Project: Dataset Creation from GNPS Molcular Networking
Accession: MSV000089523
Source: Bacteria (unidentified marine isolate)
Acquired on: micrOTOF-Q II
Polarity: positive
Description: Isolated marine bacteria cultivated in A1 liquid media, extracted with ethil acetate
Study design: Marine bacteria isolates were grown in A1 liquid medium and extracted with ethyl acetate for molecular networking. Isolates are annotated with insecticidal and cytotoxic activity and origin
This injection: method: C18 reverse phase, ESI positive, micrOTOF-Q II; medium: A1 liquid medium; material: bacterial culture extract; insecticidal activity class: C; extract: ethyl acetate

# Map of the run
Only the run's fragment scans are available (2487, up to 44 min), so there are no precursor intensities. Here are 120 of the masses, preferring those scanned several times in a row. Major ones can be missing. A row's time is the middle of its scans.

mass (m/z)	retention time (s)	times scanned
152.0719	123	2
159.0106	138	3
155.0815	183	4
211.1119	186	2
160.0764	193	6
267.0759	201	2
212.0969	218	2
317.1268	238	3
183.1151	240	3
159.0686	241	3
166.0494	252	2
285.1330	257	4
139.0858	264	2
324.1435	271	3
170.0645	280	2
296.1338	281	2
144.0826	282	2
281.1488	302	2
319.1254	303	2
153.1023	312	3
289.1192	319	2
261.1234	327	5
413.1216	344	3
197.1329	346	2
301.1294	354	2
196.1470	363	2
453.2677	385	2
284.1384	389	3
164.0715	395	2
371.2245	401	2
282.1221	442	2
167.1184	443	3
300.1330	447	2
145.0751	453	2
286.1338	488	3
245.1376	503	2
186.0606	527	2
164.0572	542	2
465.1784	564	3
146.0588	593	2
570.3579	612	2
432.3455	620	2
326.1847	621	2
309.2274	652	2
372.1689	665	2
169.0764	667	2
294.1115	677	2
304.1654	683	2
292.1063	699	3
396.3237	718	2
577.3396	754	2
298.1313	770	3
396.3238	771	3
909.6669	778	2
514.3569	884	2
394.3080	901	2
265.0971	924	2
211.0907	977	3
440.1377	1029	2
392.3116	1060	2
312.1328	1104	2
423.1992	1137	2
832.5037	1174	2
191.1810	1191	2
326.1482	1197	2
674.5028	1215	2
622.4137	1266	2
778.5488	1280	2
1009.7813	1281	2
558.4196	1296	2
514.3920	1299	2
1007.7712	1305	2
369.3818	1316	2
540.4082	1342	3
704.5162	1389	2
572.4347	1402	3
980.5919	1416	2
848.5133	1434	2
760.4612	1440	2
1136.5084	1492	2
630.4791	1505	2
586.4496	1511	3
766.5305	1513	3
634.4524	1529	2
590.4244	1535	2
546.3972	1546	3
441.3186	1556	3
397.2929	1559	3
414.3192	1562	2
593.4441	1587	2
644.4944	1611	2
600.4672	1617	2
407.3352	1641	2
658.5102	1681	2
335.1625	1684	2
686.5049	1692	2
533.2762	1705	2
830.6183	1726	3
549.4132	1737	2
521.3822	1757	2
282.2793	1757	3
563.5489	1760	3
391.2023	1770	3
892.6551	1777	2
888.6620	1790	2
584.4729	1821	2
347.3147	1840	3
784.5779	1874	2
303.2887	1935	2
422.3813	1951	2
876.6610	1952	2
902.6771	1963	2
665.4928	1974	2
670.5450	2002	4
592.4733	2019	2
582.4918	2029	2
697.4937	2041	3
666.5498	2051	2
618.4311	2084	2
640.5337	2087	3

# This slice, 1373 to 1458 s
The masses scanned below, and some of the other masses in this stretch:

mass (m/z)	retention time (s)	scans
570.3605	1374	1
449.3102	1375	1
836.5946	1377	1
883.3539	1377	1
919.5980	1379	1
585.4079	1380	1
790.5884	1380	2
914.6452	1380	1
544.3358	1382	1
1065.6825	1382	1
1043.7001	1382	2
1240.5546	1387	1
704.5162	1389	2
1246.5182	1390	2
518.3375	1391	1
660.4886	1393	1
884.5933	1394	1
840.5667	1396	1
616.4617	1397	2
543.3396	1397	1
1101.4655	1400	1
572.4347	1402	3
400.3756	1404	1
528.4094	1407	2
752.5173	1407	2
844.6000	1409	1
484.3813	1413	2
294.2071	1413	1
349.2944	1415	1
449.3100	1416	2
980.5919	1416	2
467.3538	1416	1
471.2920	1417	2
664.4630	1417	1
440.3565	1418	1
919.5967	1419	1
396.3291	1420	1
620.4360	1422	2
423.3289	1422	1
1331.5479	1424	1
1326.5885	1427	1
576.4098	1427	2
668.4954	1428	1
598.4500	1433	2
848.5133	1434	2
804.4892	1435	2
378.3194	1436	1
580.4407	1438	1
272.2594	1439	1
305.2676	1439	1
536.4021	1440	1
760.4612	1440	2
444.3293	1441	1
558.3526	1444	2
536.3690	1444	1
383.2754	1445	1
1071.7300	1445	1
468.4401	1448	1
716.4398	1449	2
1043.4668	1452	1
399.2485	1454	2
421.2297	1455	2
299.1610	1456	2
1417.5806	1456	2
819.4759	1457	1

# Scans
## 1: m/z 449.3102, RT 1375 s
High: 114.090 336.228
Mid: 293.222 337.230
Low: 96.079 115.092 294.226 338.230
Tentatively CC1(C)CC(NC(=O)N2CCCCCC2=O)CC(C)(CNC(=O)N2CCCCCC2=O)C1 or a related isomer (C24H40N4O4, [M+H]+). Estimated probability 0.52.
Chance of each structure for C24H40N4O4 [M+H]+:
  CC1(C)CC(NC(=O)N2CCCCCC2=O)CC(C)(CNC(=O)N2CCCCCC2=O)C1 (0.30)
  not listed (0.70)
Fragment ions:
  114.090 C6H12NO+
  96.079 C6H10N+

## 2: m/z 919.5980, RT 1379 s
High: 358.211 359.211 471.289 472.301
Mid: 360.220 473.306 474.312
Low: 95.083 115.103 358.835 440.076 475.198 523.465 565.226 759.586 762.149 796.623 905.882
Comes out with scan 1, and the two masses fit one molecule, C24H40N4O4, as [M+H]+ there and [2M+Na]+ here. That would make the ion C48H80N8NaO8+.
Fragment ions:
  565.226 C27H34N4NaO8+

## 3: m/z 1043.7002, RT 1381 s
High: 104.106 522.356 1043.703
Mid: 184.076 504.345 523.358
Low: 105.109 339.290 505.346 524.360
Composition C52H105N2O14P2+; not identified further.

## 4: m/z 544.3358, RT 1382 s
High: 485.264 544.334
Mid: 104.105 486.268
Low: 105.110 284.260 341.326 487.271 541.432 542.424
Likely formula C26H52NO7P ([M+Na]+, ion C26H52NNaO7P+). Estimated probability 0.83.
Fragment ions:
  544.334 C26H52NNaO7P+ precursor
  485.264 C23H43NaO7P+ (loss of C3H9N)
  104.105 C5H14NO+

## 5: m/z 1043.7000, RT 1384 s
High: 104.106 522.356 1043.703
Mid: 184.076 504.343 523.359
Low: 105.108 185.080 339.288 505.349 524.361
Comes out with scan 4, and the two masses fit one molecule, C26H52NO7P, as [M+Na]+ there and [2M+H]+ here. That would make the ion C52H105N2O14P2+.
Fragment ions:
  1043.703 C52H105N2O14P2+ precursor
  184.076 C12H10NO+
  104.106 C5H14NO+

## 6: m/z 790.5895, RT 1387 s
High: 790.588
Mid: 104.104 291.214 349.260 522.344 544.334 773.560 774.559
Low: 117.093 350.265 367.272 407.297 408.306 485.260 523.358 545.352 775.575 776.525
Neutral losses: NH3 to 773.560.

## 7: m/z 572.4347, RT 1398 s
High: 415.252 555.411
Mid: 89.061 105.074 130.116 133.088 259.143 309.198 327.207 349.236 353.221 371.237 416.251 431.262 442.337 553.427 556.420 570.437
Composition C28H62NO10+; not identified further. This scan alone may not settle the call.

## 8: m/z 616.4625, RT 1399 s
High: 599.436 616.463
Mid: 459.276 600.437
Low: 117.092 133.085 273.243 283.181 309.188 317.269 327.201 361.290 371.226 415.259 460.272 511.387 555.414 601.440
Tentatively CCCCCCCCCCOCCOCCOCCOCCOCCOCCOCCOCCOCCOCCO or a related isomer (C30H62O11, [M+NH4]+). Estimated probability 0.52.
Fragment ions:
  616.463 C30H66NO11+ precursor
  599.436 C30H63O11+ (loss of NH3)
  459.276 C20H43O11+
  327.201 C14H31O8+
  309.188 C14H29O7+
  273.243 C16H33O3+
  133.085 C6H13O3+

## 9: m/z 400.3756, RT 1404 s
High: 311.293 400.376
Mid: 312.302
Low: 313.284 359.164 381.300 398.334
Composition C24H50NO3+; not identified further. Estimated probability 0.99.
Chance of each structure for C24H50NO3 [M]+:
  2-hydroxyethyl-dimethyl-(2-octadecanoyloxyethyl)azanium, CCCCCCCCCCCCCCCCCC(=O)OCC[N+](C)(C)CCO (0.46)
  not listed (0.54)
Fragment ions:
  400.376 C24H50NO3+ precursor
  311.293 C20H39O2+ (loss of C4H11NO)

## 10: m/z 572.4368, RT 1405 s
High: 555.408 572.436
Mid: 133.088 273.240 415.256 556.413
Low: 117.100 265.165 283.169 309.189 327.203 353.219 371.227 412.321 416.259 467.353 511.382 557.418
Likely formula C28H58O10 ([M+NH4]+, ion C28H62NO10+). Estimated probability 0.86.
Chance of each structure for C28H58O10 [M+NH4]+:
  CCCCCCCCCCOCCOCCOCCOCCOCCOCCOCCOCCOCCO (0.49)
  CC(C)CCCCCCCOCCOCCOCCOCCOCCOCCOCCOCCOCCO (0.04)
  not listed (0.47)
Fragment ions:
  572.436 C28H62NO10+ precursor
  555.408 C28H59O10+ (loss of NH3)
  511.382 C26H55O9+ (loss of C2H7NO)
  415.256 C18H39O10+
  327.203 C14H31O8+
  309.189 C14H29O7+
  273.240 C16H33O3+

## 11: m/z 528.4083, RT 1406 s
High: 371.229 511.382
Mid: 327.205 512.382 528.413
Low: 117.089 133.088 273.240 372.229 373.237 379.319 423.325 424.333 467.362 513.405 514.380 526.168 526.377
Composition C26H58NO9+; not identified further. Estimated probability 1.00. Class: Organooxygen compounds.
Fragment ions:
  528.413 C26H58NO9+ precursor
  512.382 C25H54NO9+ (loss of CH4)
  511.382 C26H55O9+ (loss of NH3)
  423.325 C22H47O7+
  371.229 C16H35O9+
  273.240 C16H33O3+

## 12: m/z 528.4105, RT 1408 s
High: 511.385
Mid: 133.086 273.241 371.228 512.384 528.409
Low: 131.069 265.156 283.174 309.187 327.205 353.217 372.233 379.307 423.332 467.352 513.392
Likely formula C26H54O9 ([M+NH4]+, ion C26H58NO9+). Estimated probability 0.97.
Chance of each structure for C26H54O9 [M+NH4]+:
  CCCCCCCCCCOCCOCCOCCOCCOCCOCCOCCOCCO (0.48)
  CC(C)CCCCCCCOCCOCCOCCOCCOCCOCCOCCOCCO (0.05)
  CCCCCC(CCC)COCCOCCOCCOCCOCCOCCOCCOCCO (0.04)
  not listed (0.43)
Fragment ions:
  528.409 C26H58NO9+ precursor
  511.385 C26H55O9+ (loss of NH3)
  467.352 C24H51O8+ (loss of C2H7NO)
  371.228 C16H35O9+
  283.174 C12H27O7+
  273.241 C16H33O3+
  133.086 C6H13O3+

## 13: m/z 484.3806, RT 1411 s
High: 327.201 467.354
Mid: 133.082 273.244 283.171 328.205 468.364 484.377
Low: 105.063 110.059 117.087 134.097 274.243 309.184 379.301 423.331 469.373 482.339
Likely formula C24H50O8 ([M+NH4]+, ion C24H54NO8+). Estimated probability 0.97.
Chance of each structure for C24H50O8 [M+NH4]+:
  CCCCCCCCCCOCCOCCOCCOCCOCCOCCOCCO (0.49)
  CC(C)CCCCCCCOCCOCCOCCOCCOCCOCCOCCO (0.10)
  not listed (0.41)
Fragment ions:
  484.377 C24H54NO8+ precursor
  467.354 C24H51O8+ (loss of NH3)
  423.331 C22H47O7+ (loss of C2H7NO)
  379.301 C20H43O6+
  327.201 C14H31O8+
  283.171 C12H27O7+

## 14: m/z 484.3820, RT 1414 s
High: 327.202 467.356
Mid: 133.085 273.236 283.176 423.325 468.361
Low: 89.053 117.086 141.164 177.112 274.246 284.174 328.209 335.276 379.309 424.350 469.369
Likely formula C24H50O8 ([M+NH4]+, ion C24H54NO8+). Estimated probability 0.98. Class: Organooxygen compounds.
Chance of each structure for C24H50O8 [M+NH4]+:
  CCCCCCCCCCOCCOCCOCCOCCOCCOCCOCCO (0.49)
  CC(C)CCCCCCCOCCOCCOCCOCCOCCOCCOCCO (0.10)
  not listed (0.41)
Fragment ions:
  467.356 C24H51O8+ (loss of NH3)
  423.325 C22H47O7+ (loss of C2H7NO)
  327.202 C14H31O8+
  283.176 C12H27O7+
  133.085 C6H13O3+

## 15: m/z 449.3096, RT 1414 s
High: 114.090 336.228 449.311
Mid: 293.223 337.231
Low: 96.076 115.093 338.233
Tentatively CC1(C)CC(NC(=O)N2CCCCCC2=O)CC(C)(CNC(=O)N2CCCCCC2=O)C1 (C24H40N4O4, [M+H]+). Estimated probability 0.58.
Chance of each structure for C24H40N4O4 [M+H]+:
  CC1(C)CC(NC(=O)N2CCCCCC2=O)CC(C)(CNC(=O)N2CCCCCC2=O)C1 (0.58)
  not listed (0.42)
Fragment ions:
  449.311 C24H41N4O4+ precursor
  114.090 C6H12NO+

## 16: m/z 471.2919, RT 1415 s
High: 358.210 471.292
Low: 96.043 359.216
Comes out with scan 15, and together they fit one molecule, C24H40N4O4, as [M+H]+ there and [M+Na]+ here. Tentatively CC1(C)CC(NC(=O)N2CCCCCC2=O)CC(C)(CNC(=O)N2CCCCCC2=O)C1 (C24H40N4O4, [M+Na]+). This ion alone may not settle the call. Estimated probability 0.55.

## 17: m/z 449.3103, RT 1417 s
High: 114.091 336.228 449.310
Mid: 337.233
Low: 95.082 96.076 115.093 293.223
Tentatively CC1(C)CC(NC(=O)N2CCCCCC2=O)CC(C)(CNC(=O)N2CCCCCC2=O)C1 or a related isomer (C24H40N4O4, [M+H]+). Estimated probability 0.52.
Chance of each structure for C24H40N4O4 [M+H]+:
  CC1(C)CC(NC(=O)N2CCCCCC2=O)CC(C)(CNC(=O)N2CCCCCC2=O)C1 (0.30)
  not listed (0.70)
Fragment ions:
  449.310 C24H41N4O4+ precursor
  114.091 C6H12NO+

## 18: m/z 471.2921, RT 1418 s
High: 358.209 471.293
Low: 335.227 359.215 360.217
Appears at about the same time as scan 15, and together they fit one molecule, C24H40N4O4, as [M+H]+ there and [M+Na]+ here. So this ion is probably C24H40N4NaO4+.

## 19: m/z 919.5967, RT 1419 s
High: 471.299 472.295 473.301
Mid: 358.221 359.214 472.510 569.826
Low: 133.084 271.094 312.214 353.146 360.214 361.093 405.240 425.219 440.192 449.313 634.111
Elutes with scan 15, and together they fit one molecule, C24H40N4O4, as [M+H]+ there and [2M+Na]+ here. So this ion is probably C48H80N8NaO8+.

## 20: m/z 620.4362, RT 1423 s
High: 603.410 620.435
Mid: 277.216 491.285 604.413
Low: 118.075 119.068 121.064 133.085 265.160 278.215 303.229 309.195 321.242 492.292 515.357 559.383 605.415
Tentatively Igepal CA, CC(C)(C)CC(C)(C)c1ccc(OCCOCCOCCOCCOCCOCCOCCOCCOCCO)cc1 (C32H58O10, [M+NH4]+). Estimated probability 0.52.
Chance of each structure for C32H58O10 [M+NH4]+:
  Igepal CA, CC(C)(C)CC(C)(C)c1ccc(OCCOCCOCCOCCOCCOCCOCCOCCOCCO)cc1 (0.52)
  not listed (0.48)
Fragment ions:
  620.435 C32H62NO10+ precursor
  603.410 C32H59O10+ (loss of NH3)
  559.383 C30H55O9+ (loss of C2H7NO)
  491.285 C24H43O10+
  321.242 C20H33O3+
  277.216 C18H29O2+
  133.085 C6H13O3+
  121.064 C8H9O+

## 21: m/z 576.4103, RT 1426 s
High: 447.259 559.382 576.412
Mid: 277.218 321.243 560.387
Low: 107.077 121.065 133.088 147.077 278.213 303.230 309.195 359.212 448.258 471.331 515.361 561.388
Tentatively Anapoe-X-114, CC(C)(C)CC(C)(C)c1ccc(OCCOCCOCCOCCOCCOCCOCCOCCO)cc1 (C30H54O9, [M+NH4]+). Estimated probability 0.63. Class: Benzene and substituted derivatives.
Chance of each structure for C30H54O9 [M+NH4]+:
  Anapoe-X-114, CC(C)(C)CC(C)(C)c1ccc(OCCOCCOCCOCCOCCOCCOCCOCCO)cc1 (0.63)
  not listed (0.37)
Fragment ions:
  576.412 C30H58NO9+ precursor
  559.382 C30H55O9+ (loss of NH3)
  447.259 C22H39O9+
  278.213 C17H28NO2+
  277.218 C18H29O2+
  121.065 C8H9O+

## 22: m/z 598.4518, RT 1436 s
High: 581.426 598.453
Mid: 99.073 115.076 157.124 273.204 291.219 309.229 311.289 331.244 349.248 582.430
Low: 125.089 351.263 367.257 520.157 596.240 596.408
Ion formula probably C30H64NO10+. This ion alone may not settle the call. Estimated probability 0.75.
Fragment ions:
  598.453 C30H64NO10+ precursor
  581.426 C30H61O10+ (loss of NH3)
  273.204 C15H29O4+
  115.076 C6H11O2+

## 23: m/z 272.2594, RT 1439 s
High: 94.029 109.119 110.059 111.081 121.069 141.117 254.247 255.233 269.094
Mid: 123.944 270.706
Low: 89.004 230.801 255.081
Neutral losses: NH3 to 255.233, H2O to 254.247. Tentative formulas, best first: C16H34NO2+ 0.89. The first would be C16H33NO2 as [M+H]+. Assuming C16H34NO2+: fragments: 255.233 C16H31O2+, 254.247 C16H32NO+, 111.081 C7H11O+.

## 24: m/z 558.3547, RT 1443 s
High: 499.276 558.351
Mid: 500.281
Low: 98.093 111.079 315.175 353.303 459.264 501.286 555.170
A weak lead: LPC 19:1, C27H54NO7P, [M+Na]+. This ion alone may not settle the call. Estimated probability 0.55.
Fragment ions:
  558.351 C27H54NNaO7P+ precursor
  499.276 C24H45NaO7P+ (loss of C3H9N)

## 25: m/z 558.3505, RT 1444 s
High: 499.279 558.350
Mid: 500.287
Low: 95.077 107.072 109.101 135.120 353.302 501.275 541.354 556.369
Ion formula probably C27H54NNaO7P+. Estimated probability 0.61. Class: Glycerophospholipids.
Fragment ions:
  558.350 C27H54NNaO7P+ precursor
  499.279 C24H45NaO7P+ (loss of C3H9N)

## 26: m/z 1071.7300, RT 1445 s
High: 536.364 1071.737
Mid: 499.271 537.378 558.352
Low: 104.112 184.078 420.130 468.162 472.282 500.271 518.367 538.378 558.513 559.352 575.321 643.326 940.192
Elutes with scan 24, and the two masses fit one molecule, C27H54NO7P, as [M+Na]+ there and [2M+H]+ here. The ion is then C54H109N2O14P2+.

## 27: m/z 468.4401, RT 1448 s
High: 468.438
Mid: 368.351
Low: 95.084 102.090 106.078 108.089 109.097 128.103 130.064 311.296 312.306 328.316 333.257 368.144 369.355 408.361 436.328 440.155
Tentatively CCCCCCCCCCCCCCCCCC(=O)OCCN1C(C)(C)CC(O)CC1(C)C or a related isomer (C29H57NO3, [M+H]+). Estimated probability 0.70.
Fragment ions:
  468.438 C29H58NO3+ precursor
  368.351 C23H46NO2+
  328.316 C20H42NO2+
  311.296 C20H39O2+
  102.090 C5H12NO+
  95.084 C7H11+

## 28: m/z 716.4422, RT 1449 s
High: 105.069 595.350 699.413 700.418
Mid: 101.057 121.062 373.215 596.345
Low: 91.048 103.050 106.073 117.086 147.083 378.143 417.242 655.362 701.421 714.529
Neutral losses: NH3 to 699.413. Tentative formulas, best first: C46H58N3O4+ 0.13; C39H62N3O9+ 0.10.

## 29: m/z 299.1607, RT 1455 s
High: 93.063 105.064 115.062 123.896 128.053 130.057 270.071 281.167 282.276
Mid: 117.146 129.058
Composition C12H28O6P+; not identified further. Possibly formed in the source. Much of the strong signal is not assigned to this ion.

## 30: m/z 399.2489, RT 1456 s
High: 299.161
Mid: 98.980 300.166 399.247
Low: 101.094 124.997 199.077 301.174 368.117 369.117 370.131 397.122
Likely Tri(butoxyethyl)phosphate, CCCCOCCOP(=O)(OCCOCCCC)OCCOCCCC or a close isomer (C18H39O7P, [M+H]+). Estimated probability 0.79.
Chance of each structure for C18H39O7P [M+H]+:
  Tri(butoxyethyl)phosphate, CCCCOCCOP(=O)(OCCOCCCC)OCCOCCCC (0.54)
  tris[1-(2-methylpropoxy)ethyl] phosphate, CC(C)COC(C)OP(=O)(OC(C)OCC(C)C)OC(C)OCC(C)C (0.12)
  not listed (0.34)
Fragment ions:
  399.247 C18H40O7P+ precursor
  299.161 C12H28O6P+
  101.094 C6H13O+

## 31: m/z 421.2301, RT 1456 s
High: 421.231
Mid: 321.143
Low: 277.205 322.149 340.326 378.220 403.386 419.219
Appears at about the same time as scan 30, and the two masses fit one molecule, C18H39O7P, as [M+H]+ there and [M+Na]+ here. Tentatively Tri(butoxyethyl)phosphate, CCCCOCCOP(=O)(OCCOCCCC)OCCOCCCC (C18H39O7P, [M+Na]+). Estimated probability 0.66.
Chance of each structure for C18H39O7P [M+Na]+:
  Tri(butoxyethyl)phosphate, CCCCOCCOP(=O)(OCCOCCCC)OCCOCCCC (0.66)
  not listed (0.34)
Fragment ions:
  421.231 C18H39NaO7P+ precursor
  321.143 C12H27NaO6P+

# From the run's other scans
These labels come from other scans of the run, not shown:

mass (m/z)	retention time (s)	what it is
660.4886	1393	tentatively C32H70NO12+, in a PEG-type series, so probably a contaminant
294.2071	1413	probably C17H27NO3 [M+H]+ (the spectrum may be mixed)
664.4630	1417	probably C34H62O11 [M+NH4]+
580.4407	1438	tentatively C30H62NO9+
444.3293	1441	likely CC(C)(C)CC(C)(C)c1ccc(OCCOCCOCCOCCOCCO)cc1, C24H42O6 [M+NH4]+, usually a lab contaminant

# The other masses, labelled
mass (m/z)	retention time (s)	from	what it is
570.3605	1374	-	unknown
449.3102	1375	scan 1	tentatively CC1(C)CC(NC(=O)N2CCCCCC2=O)CC(C)(CNC(=O)N2CCCCCC2=O)C1 or an isomer, C24H40N4O4 [M+H]+, usually a lab contaminant
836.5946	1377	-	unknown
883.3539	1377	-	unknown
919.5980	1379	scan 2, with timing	probably [2M+Na]+ of the molecule that gives 449.3102 (C24H40N4O4), usually a lab contaminant
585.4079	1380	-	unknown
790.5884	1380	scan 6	unknown
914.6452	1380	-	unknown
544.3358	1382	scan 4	probably C26H52NO7P [M+Na]+
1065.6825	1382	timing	probably [2M+Na]+ of the molecule that gives 544.3358 (C26H52NO7P)
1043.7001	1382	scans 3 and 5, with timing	probably [2M+H]+ of the molecule that gives 544.3358 (C26H52NO7P)
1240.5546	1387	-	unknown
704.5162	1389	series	probably a PEG-type polymer or detergent, one of a series with steps of C2H4O
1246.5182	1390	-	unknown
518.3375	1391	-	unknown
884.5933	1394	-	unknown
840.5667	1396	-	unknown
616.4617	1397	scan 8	tentatively CCCCCCCCCCOCCOCCOCCOCCOCCOCCOCCOCCOCCOCCO or an isomer, C30H62O11 [M+NH4]+, usually a lab contaminant
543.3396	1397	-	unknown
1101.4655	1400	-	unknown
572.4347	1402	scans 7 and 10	probably C28H58O10 [M+NH4]+, in a PEG-type series, so probably a contaminant
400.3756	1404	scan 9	C24H50NO3+
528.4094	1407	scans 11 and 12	probably C26H54O9 [M+NH4]+, in a PEG-type series, so probably a contaminant
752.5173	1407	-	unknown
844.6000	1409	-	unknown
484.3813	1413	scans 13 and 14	probably C24H50O8 [M+NH4]+, in a PEG-type series, so probably a contaminant
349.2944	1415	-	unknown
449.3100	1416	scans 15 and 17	tentatively CC1(C)CC(NC(=O)N2CCCCCC2=O)CC(C)(CNC(=O)N2CCCCCC2=O)C1, C24H40N4O4 [M+H]+, usually a lab contaminant
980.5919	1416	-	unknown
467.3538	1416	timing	probably [M+H]+ of the molecule that gives 484.3813 (C24H50O8), in a PEG-type series, so probably a contaminant
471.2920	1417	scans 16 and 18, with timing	probably [M+Na]+ of the molecule that gives 449.3100 (C24H40N4O4), usually a lab contaminant
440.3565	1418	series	probably a PEG-type polymer or detergent, one of a series with steps of C2H4O
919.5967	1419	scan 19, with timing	probably [2M+Na]+ of the molecule that gives 449.3100 (C24H40N4O4), usually a lab contaminant
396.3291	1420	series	probably a PEG-type polymer or detergent, one of a series with steps of C2H4O
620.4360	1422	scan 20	tentatively Igepal CA, C32H58O10 [M+NH4]+, usually a lab contaminant
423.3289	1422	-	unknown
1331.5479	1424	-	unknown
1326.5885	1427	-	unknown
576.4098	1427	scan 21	tentatively Anapoe-X-114, C30H54O9 [M+NH4]+, usually a lab contaminant
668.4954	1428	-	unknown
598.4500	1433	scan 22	tentatively C30H64NO10+
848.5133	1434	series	probably a PEG-type polymer or detergent, one of a series with steps of C2H4O
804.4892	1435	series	probably a PEG-type polymer or detergent, one of a series with steps of C2H4O
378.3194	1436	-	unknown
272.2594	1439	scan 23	unknown
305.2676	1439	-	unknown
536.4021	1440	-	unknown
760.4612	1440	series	probably a PEG-type polymer or detergent, one of a series with steps of C2H4O
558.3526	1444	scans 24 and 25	tentatively LPC 19:1, C27H54NO7P [M+Na]+
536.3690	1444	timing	probably [M+H]+ of the molecule that gives 558.3526 (tentatively LPC 19:1)
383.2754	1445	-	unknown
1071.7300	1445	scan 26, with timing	probably [2M+H]+ of the molecule that gives 558.3526 (tentatively LPC 19:1)
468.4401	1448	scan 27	tentatively CCCCCCCCCCCCCCCCCC(=O)OCCN1C(C)(C)CC(O)CC1(C)C or an isomer, C29H57NO3 [M+H]+, usually a lab contaminant
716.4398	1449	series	probably a PEG-type polymer or detergent, one of a series with steps of C2H4O
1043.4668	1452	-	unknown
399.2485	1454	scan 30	likely Tri(butoxyethyl)phosphate or an isomer, C18H39O7P [M+H]+, usually a lab contaminant
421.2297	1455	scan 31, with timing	probably [M+Na]+ of the molecule that gives 399.2485 (likely Tri(butoxyethyl)phosphate or an isomer), usually a lab contaminant
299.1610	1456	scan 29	probably C12H28O6P+ (the spectrum may be mixed)
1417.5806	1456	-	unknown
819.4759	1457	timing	probably [2M+Na]+ of the molecule that gives 399.2485 (likely Tri(butoxyethyl)phosphate or an isomer), usually a lab contaminant

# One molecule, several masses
- At 1375 s, 2 masses probably come from one molecule, tentatively CC1(C)CC(NC(=O)N2CCCCCC2=O)CC(C)(CNC(=O)N2CCCCCC2=O)C1 or an isomer (C24H40N4O4), usually a lab contaminant: 449.3102 [M+H]+ and 919.5980 [2M+Na]+.
- At 1382 s, 3 masses probably come from one molecule, C26H52NO7P: 544.3358 [M+Na]+, 1043.7001 [2M+H]+ and 1065.6825 [2M+Na]+.
- At 1413 s, 2 masses probably come from one molecule, C24H50O8, in a PEG-type series, so probably a contaminant: 484.3813 [M+NH4]+ and 467.3538 [M+H]+.
- At 1416 s, 3 masses probably come from one molecule, tentatively CC1(C)CC(NC(=O)N2CCCCCC2=O)CC(C)(CNC(=O)N2CCCCCC2=O)C1 (C24H40N4O4), usually a lab contaminant: 449.3100 [M+H]+, 471.2920 [M+Na]+ and 919.5967 [2M+Na]+.
- At 1444 s, 3 masses probably come from one molecule, tentatively LPC 19:1 (C27H54NO7P): 558.3526 [M+Na]+, 536.3690 [M+H]+ and 1071.7300 [2M+H]+.
- At 1454 s, 3 masses probably come from one molecule, likely Tri(butoxyethyl)phosphate or an isomer (C18H39O7P), usually a lab contaminant: 399.2485 [M+H]+, 421.2297 [M+Na]+ and 819.4759 [2M+Na]+.